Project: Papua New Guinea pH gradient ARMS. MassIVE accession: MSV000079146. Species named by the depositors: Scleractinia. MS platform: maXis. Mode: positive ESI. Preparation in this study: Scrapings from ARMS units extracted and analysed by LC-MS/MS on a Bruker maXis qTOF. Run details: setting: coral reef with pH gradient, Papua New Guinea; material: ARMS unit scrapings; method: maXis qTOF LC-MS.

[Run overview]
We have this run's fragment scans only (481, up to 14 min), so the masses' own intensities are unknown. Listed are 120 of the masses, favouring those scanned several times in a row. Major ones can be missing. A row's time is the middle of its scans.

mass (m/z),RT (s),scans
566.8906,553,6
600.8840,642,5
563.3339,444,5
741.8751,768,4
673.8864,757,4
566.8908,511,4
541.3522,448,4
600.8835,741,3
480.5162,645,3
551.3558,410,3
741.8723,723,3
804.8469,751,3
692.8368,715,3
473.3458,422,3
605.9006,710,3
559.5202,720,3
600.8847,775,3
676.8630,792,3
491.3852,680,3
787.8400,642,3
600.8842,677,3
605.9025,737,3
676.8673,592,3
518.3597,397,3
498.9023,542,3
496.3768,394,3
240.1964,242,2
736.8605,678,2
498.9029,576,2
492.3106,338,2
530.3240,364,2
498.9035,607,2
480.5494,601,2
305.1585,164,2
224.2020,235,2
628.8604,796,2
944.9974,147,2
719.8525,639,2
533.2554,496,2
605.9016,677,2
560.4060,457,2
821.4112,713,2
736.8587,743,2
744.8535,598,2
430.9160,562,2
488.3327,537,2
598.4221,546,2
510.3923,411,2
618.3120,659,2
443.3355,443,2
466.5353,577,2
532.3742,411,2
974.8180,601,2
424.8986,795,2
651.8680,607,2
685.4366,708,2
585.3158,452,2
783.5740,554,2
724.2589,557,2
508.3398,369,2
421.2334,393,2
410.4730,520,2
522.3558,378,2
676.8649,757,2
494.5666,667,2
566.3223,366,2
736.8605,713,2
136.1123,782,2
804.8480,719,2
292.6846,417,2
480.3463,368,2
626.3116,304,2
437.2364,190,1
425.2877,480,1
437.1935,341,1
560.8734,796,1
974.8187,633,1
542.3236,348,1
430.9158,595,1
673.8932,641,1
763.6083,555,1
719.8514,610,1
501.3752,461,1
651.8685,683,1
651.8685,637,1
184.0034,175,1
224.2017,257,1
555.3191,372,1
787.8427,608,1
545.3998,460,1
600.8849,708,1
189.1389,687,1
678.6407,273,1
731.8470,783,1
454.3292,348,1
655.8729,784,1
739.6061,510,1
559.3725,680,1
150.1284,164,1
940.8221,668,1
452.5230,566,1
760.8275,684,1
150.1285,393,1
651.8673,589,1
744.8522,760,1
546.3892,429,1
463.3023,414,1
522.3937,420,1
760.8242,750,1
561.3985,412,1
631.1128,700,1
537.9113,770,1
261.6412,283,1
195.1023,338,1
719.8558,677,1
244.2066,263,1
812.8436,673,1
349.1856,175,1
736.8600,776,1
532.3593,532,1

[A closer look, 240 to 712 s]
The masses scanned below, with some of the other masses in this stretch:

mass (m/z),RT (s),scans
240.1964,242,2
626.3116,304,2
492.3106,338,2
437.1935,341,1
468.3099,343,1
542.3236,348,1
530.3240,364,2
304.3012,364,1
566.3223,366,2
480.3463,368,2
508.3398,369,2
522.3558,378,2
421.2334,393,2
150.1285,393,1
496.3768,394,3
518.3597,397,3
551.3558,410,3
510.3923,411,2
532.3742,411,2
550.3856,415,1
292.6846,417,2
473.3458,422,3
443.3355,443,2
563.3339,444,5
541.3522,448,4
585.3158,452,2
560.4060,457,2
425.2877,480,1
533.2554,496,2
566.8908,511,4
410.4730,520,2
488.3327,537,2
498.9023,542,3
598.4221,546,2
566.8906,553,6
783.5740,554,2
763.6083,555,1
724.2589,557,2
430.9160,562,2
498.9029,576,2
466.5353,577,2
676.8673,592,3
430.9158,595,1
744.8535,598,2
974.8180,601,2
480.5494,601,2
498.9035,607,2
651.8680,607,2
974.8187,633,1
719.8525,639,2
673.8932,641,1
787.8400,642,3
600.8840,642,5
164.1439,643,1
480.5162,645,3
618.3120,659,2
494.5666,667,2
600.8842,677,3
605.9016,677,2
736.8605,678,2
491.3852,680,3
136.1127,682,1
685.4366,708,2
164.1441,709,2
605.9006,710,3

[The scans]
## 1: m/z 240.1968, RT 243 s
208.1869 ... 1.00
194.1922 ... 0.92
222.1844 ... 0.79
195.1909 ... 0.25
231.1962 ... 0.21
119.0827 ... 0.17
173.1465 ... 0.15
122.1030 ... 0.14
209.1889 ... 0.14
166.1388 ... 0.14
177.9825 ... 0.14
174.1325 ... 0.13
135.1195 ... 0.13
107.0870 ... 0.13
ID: Tentative composition C14H26NO2+. Some main peaks are unassigned, so the spectrum may be mixed.

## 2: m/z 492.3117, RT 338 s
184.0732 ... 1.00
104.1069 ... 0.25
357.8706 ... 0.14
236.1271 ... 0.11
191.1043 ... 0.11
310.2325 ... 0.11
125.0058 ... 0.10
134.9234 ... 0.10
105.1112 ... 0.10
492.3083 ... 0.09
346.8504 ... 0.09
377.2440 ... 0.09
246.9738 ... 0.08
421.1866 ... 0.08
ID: A weak lead: LPC 16:2, C24H46NO7P, [M+H]+.
Peaks:
  492.3083 = precursor
  377.2440 = C19H38O5P+ (loss of C5H9NO2)
  236.1271 = C13H18NO3+
  191.1043 = C12H15O2+
  104.1069 = C5H14NO+

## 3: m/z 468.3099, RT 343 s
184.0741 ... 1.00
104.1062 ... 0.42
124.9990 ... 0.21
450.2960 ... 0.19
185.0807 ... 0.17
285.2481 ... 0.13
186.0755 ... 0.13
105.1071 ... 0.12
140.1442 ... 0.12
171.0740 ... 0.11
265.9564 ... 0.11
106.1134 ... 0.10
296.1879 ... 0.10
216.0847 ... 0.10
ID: The ion is C22H47NO7P+.
Peaks:
  450.2960 = C22H45NO6P+ (loss of H2O)
  186.0755 = C8H12NO4+
  185.0807 = C9H13O4+
  140.1442 = C9H18N+
  124.9990 = C2H6O4P+
  104.1062 = C5H14NO+

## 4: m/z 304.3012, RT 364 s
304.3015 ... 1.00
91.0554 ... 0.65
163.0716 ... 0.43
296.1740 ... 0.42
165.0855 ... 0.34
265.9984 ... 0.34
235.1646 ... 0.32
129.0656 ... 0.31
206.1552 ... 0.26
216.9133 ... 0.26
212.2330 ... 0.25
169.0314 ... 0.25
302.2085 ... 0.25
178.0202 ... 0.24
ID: The ion is C21H38N+. A better scan would help confirm this. Some main peaks are unassigned, so the spectrum may be mixed.

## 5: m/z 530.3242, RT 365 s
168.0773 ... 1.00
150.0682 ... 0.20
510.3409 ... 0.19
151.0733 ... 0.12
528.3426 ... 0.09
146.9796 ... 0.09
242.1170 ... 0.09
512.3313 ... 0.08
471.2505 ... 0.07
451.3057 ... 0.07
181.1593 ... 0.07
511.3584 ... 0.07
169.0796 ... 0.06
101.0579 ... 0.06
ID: Tentative composition C25H50NNaO7P+. A better scan would help confirm this.
Peaks:
  471.2505 = C22H41NaO7P+ (loss of C3H9N)
  181.1593 = C12H21O+
  101.0579 = C5H9O2+

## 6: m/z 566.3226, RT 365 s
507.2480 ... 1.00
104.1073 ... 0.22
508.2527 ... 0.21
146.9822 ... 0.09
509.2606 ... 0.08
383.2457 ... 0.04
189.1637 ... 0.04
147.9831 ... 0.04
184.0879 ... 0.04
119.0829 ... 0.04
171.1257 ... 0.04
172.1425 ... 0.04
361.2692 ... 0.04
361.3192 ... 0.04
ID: A weak lead: LPC 20:4, C28H50NO7P, [M+Na]+.
Peaks:
  509.2606 = C25H43NaO7P+ (loss of C3H7N)
  507.2480 = C25H41NaO7P+ (loss of C3H9N)
  189.1637 = C14H21+
  104.1073 = C5H14NO+

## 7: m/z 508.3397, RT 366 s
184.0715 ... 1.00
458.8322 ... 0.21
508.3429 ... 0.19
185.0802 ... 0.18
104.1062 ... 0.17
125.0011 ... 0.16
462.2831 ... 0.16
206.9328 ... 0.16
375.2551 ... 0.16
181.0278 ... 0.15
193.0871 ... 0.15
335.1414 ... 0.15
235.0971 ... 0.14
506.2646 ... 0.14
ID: A weak lead: LPC 17:1, C25H50NO7P, [M+H]+.
Peaks:
  508.3429 = precursor
  375.2551 = C23H35O4+
  235.0971 = C13H15O4+
  193.0871 = C11H13O3+
  185.0802 = C9H13O4+
  184.0715 = C5H15NO4P+
  125.0011 = C2H6O4P+
  104.1062 = C5H14NO+

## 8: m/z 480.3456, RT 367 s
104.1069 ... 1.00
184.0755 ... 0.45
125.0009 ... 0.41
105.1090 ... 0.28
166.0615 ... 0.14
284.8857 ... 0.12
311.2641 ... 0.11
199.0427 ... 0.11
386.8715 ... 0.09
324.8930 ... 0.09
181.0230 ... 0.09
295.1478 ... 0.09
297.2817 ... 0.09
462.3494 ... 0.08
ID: A weak lead: LPC O-16:1, C24H50NO6P, [M+H]+.
Peaks:
  166.0615 = C5H13NO3P+
  125.0009 = C2H6O4P+
  104.1069 = C5H14NO+

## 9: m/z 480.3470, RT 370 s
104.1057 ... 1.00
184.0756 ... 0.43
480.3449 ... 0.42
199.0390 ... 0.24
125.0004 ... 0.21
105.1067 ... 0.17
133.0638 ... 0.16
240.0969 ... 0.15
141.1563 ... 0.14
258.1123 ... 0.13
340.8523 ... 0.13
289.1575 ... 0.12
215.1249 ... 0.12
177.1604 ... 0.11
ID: C24H51NO6P+; most likely C24H50NO6P as [M+H]+. No structure assigned.

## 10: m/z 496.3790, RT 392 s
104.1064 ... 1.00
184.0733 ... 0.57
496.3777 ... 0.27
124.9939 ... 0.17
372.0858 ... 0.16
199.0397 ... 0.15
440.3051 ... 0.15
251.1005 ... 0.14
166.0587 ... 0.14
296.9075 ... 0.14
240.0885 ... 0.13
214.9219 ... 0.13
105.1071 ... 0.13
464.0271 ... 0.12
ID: A weak lead: LPC O-17:0, C25H54NO6P, [M+H]+.

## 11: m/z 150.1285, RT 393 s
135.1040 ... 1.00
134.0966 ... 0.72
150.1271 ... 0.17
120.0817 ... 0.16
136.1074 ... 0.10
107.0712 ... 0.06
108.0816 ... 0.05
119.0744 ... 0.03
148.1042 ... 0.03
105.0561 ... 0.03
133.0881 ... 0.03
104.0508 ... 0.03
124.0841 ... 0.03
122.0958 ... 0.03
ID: The ion is C10H16N+. Likely class: Pyridines and derivatives.
Peaks:
  150.1271 = precursor
  134.0966 = C9H12N+ (loss of CH4)
  120.0817 = C8H10N+ (loss of C2H6)
  108.0816 = C7H10N+ (loss of C3H6)

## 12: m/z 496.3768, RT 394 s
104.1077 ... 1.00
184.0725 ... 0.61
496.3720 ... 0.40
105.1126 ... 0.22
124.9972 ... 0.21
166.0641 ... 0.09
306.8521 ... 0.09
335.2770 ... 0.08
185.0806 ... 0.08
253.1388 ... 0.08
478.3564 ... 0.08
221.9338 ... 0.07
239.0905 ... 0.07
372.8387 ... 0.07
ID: A weak lead: LPC O-17:0, C25H54NO6P, [M+H]+.
Peaks:
  496.3720 = precursor
  184.0725 = C5H15NO4P+
  104.1077 = C5H14NO+

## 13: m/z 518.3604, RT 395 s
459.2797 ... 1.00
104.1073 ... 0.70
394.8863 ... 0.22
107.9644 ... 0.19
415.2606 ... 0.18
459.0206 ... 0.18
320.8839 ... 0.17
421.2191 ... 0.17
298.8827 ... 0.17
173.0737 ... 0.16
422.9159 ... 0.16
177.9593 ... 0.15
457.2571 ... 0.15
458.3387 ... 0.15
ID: Comes out with scan 10, and together they fit one molecule, C25H54NO6P, as [M+H]+ there and [M+Na]+ here. So this ion is probably C25H54NNaO6P+.

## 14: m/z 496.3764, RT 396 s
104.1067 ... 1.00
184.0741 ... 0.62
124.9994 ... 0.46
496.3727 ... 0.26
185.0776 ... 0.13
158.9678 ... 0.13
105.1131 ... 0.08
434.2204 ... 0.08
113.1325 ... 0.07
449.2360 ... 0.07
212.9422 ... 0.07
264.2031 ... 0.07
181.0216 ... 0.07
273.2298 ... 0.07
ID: The ion is C25H55NO6P+.
Peaks:
  496.3727 = precursor
  124.9994 = C2H6O4P+
  113.1325 = C8H17+
  104.1067 = C5H14NO+

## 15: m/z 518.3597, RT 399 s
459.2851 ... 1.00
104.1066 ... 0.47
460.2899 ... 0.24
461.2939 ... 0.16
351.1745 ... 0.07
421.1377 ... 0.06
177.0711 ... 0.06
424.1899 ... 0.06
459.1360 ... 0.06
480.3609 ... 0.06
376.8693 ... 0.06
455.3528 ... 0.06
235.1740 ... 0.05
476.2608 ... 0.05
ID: Appears at about the same time as scan 10, and the two masses fit one molecule, C25H54NO6P, as [M+H]+ there and [M+Na]+ here. That would make the ion C25H54NNaO6P+.
Peaks:
  461.2939 = C22H47NaO6P+ (loss of C3H7N)
  459.2851 = C22H45NaO6P+ (loss of C3H9N)
  455.3528 = C23H52O6P+ (loss of C2H2NNa)
  104.1066 = C5H14NO+

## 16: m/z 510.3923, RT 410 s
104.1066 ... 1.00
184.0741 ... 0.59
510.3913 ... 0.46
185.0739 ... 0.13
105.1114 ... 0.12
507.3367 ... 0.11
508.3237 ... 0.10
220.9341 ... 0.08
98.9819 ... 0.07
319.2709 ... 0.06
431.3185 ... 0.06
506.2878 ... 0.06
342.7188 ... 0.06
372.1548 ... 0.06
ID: A weak lead: LPC O-18:0, C26H56NO6P, [M+H]+.
Peaks:
  510.3913 = precursor
  104.1066 = C5H14NO+

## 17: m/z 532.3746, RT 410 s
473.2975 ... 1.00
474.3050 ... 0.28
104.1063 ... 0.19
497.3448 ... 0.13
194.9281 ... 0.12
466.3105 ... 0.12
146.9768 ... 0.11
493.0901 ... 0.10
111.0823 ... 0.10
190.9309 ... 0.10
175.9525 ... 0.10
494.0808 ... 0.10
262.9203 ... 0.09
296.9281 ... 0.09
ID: Elutes with scan 16, and the two masses fit one molecule, C26H56NO6P, as [M+H]+ there and [M+Na]+ here. The ion is then C26H56NNaO6P+.
Peaks:
  473.2975 = C23H47NaO6P+ (loss of C3H9N)
  104.1063 = C5H14NO+

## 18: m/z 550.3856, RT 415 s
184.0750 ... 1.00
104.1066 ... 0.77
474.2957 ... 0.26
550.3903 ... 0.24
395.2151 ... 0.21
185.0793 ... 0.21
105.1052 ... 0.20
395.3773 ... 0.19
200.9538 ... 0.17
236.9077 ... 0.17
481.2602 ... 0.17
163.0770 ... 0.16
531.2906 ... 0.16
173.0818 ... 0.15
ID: A weak lead: LPC 20:1, C28H56NO7P, [M+H]+.
Peaks:
  550.3903 = precursor
  395.2151 = C18H36O7P+ (loss of C10H21N)
  184.0750 = C12H10NO+
  173.0818 = C8H13O4+
  104.1066 = C5H14NO+

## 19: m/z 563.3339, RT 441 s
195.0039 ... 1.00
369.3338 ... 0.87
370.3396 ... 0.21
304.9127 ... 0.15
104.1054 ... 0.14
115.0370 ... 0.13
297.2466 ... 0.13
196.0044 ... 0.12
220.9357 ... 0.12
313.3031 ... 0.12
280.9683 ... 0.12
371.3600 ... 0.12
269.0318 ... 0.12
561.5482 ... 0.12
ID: Tentative composition C26H53NaO9P+.
Peaks:
  369.3338 = C23H45O3+ (loss of C3H8NaO6P)

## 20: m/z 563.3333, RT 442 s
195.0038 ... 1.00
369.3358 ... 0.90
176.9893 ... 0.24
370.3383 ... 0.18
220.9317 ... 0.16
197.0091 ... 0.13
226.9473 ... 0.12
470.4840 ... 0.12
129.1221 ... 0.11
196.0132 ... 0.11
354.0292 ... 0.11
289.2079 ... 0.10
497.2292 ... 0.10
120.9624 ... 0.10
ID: A weak lead: LPG 20:0, C26H53O9P, [M+Na]+.
Peaks:
  369.3358 = C23H45O3+ (loss of C3H8NaO6P)

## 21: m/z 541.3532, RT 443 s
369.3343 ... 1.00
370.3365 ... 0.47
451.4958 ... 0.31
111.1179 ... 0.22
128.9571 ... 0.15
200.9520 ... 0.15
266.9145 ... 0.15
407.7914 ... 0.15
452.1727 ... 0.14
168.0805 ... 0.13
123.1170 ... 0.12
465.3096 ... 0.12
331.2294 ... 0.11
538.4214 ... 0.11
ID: Elutes with scan 20, and the two masses fit one molecule, C26H53O9P, as [M+Na]+ there and [M+H]+ here. A weak lead: LPG 20:0, C26H53O9P, [M+H]+.
Peaks:
  369.3343 = C23H45O3+ (loss of C3H9O6P)
  123.1170 = C9H15+
  111.1179 = C8H15+

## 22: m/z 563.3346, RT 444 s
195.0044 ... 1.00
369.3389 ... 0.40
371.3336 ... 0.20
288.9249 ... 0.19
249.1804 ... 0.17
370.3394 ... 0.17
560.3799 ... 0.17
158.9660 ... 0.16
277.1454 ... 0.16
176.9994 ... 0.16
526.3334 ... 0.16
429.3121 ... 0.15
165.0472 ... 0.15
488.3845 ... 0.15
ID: Tentative composition C26H53NaO9P+. A better scan would help confirm this.

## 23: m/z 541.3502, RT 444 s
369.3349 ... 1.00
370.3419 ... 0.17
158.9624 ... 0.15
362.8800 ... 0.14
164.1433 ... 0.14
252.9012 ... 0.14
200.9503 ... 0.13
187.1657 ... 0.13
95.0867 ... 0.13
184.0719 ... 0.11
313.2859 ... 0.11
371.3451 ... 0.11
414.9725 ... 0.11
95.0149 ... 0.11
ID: Appears at about the same time as scan 20, and together they fit one molecule, C26H53O9P, as [M+Na]+ there and [M+H]+ here. A weak lead: LPG 20:0, C26H53O9P, [M+H]+.
Peaks:
  369.3349 = C23H45O3+ (loss of C3H9O6P)
  313.2859 = C23H37+
  95.0867 = C7H11+

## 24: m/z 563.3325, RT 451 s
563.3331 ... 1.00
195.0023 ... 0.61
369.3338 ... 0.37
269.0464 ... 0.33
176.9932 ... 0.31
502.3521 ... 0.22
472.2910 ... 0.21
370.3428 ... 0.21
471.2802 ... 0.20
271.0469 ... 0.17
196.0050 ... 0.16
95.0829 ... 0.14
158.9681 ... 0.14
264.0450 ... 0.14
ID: Tentative composition C26H53NaO9P+.
Peaks:
  563.3331 = precursor
  369.3338 = C23H45O3+ (loss of C3H8NaO6P)
  195.0023 = C3H9NaO6P+

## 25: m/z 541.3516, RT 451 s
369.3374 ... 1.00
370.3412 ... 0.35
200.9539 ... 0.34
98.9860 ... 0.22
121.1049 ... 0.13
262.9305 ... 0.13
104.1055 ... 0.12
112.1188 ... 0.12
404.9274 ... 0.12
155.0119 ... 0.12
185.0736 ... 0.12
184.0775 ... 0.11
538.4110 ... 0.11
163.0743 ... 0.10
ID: Appears at about the same time as scan 20, and together they fit one molecule, C26H53O9P, as [M+Na]+ there and [M+H]+ here. A weak lead: LPG 20:0, C26H53O9P, [M+H]+.
Peaks:
  369.3374 = C23H45O3+ (loss of C3H9O6P)
  163.0743 = C10H11O2+

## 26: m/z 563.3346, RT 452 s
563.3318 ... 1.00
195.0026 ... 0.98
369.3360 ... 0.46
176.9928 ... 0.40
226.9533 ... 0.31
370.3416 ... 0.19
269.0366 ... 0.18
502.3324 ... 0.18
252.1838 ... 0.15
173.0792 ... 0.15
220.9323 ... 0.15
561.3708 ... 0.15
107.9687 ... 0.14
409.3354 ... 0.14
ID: Tentative composition C26H53NaO9P+.
Peaks:
  563.3318 = precursor
  369.3360 = C23H45O3+ (loss of C3H8NaO6P)

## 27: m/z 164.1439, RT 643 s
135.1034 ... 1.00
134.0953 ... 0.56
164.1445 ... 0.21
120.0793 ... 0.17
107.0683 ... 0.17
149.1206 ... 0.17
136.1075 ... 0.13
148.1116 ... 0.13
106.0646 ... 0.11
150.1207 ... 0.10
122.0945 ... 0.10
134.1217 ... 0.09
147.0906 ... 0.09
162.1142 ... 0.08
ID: C11H18N+; most likely C11H17N as [M+H]+. No structure assigned.
Peaks:
  164.1445 = precursor
  148.1116 = C10H14N+ (loss of CH4)
  134.0953 = C9H12N+ (loss of C2H6)
  122.0945 = C8H12N+ (loss of C3H6)
  120.0793 = C8H10N+ (loss of C3H8)
  106.0646 = C7H8N+ (loss of C4H10)

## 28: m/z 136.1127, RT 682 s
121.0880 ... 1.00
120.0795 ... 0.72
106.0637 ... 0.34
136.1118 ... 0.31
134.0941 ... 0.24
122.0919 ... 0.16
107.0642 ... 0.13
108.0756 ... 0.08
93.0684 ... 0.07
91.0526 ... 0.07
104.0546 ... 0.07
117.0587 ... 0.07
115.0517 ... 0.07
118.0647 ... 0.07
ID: The ion is C9H14N+. Likely class: Pyridines and derivatives.
Peaks:
  136.1118 = precursor
  120.0795 = C8H10N+ (loss of CH4)
  106.0637 = C7H8N+ (loss of C2H6)
  93.0684 = C7H9+ (loss of C2H5N)
  91.0526 = C7H7+ (loss of C2H7N)

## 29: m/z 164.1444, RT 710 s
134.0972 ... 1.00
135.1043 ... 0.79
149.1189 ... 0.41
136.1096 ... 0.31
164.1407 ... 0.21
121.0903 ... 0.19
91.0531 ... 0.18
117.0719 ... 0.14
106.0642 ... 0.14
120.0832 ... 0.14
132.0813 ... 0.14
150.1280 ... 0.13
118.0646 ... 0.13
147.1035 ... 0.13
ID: C11H18N+; most likely C11H17N as [M+H]+. No structure assigned.
Peaks:
  150.1280 = C10H16N+ (loss of CH2)
  134.0972 = C9H12N+ (loss of C2H6)
  106.0642 = C7H8N+ (loss of C4H10)
  91.0531 = C7H7+ (loss of C4H11N)

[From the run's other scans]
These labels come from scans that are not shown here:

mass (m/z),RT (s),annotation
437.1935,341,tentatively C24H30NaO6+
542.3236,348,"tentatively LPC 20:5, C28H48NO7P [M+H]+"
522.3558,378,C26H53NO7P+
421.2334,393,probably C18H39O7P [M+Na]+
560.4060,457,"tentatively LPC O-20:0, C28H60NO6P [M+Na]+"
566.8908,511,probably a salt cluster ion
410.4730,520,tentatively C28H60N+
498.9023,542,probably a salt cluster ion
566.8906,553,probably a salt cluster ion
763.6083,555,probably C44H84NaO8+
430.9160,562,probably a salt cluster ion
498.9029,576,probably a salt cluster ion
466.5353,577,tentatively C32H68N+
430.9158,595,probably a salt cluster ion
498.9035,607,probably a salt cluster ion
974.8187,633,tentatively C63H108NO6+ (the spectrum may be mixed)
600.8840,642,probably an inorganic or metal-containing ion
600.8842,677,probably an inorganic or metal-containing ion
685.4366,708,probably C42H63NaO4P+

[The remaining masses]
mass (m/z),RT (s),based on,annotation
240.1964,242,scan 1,tentatively C14H26NO2+ (the spectrum may be mixed)
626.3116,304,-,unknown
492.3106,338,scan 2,"tentatively LPC 16:2, C24H46NO7P [M+H]+"
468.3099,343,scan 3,C22H47NO7P+
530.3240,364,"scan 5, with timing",probably [M+Na]+ of the molecule that gives 508.3398 (tentatively LPC 17:1)
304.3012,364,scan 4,probably C21H38N+ (the spectrum may be mixed)
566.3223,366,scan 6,"tentatively LPC 20:4, C28H50NO7P [M+Na]+"
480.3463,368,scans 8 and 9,"tentatively LPC O-16:1, C24H50NO6P [M+H]+"
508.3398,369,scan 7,"tentatively LPC 17:1, C25H50NO7P [M+H]+"
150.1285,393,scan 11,C10H16N+
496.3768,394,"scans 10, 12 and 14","tentatively LPC O-17:0, C25H54NO6P [M+H]+"
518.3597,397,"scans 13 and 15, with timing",probably [M+Na]+ of the molecule that gives 496.3768 (tentatively LPC O-17:0)
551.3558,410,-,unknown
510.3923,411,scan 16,"tentatively LPC O-18:0, C26H56NO6P [M+H]+"
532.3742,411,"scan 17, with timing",probably [M+Na]+ of the molecule that gives 510.3923 (tentatively LPC O-18:0)
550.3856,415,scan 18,"tentatively LPC 20:1, C28H56NO7P [M+H]+"
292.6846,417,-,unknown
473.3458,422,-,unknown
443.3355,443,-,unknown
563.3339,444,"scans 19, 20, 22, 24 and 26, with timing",probably [M+Na]+ of the molecule that gives 541.3522 (tentatively LPG 20:0)
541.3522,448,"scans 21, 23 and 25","tentatively LPG 20:0, C26H53O9P [M+H]+"
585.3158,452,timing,probably [M+2Na-H]+ of the molecule that gives 541.3522 (tentatively LPG 20:0)
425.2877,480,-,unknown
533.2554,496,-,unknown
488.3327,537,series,"likely a PEG-type polymer or detergent, one of a series with steps of C2H4O"
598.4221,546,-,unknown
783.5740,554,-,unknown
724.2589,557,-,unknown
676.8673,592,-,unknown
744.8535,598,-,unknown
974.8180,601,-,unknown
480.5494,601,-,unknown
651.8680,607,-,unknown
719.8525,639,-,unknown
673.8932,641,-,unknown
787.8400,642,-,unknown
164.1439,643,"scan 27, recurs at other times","probably C11H17N [M+H]+ (perhaps background, or a peak's tail)"
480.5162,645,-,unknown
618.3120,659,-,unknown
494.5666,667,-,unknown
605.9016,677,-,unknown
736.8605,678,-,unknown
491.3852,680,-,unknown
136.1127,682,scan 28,C9H14N+
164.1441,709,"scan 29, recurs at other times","probably C11H17N [M+H]+ (perhaps background, or a peak's tail)"
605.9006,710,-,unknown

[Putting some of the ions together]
- At 369 s, 2 masses probably come from one molecule, tentatively LPC 17:1 (C25H50NO7P): 508.3398 [M+H]+ and 530.3240 [M+Na]+.
- At 394 s, 2 masses probably come from one molecule, tentatively LPC O-17:0 (C25H54NO6P): 496.3768 [M+H]+ and 518.3597 [M+Na]+.
- At 411 s, 2 masses probably come from one molecule, tentatively LPC O-18:0 (C26H56NO6P): 510.3923 [M+H]+ and 532.3742 [M+Na]+.
- At 448 s, 3 masses probably come from one molecule, tentatively LPG 20:0 (C26H53O9P): 541.3522 [M+H]+, 563.3339 [M+Na]+ and 585.3158 [M+2Na-H]+.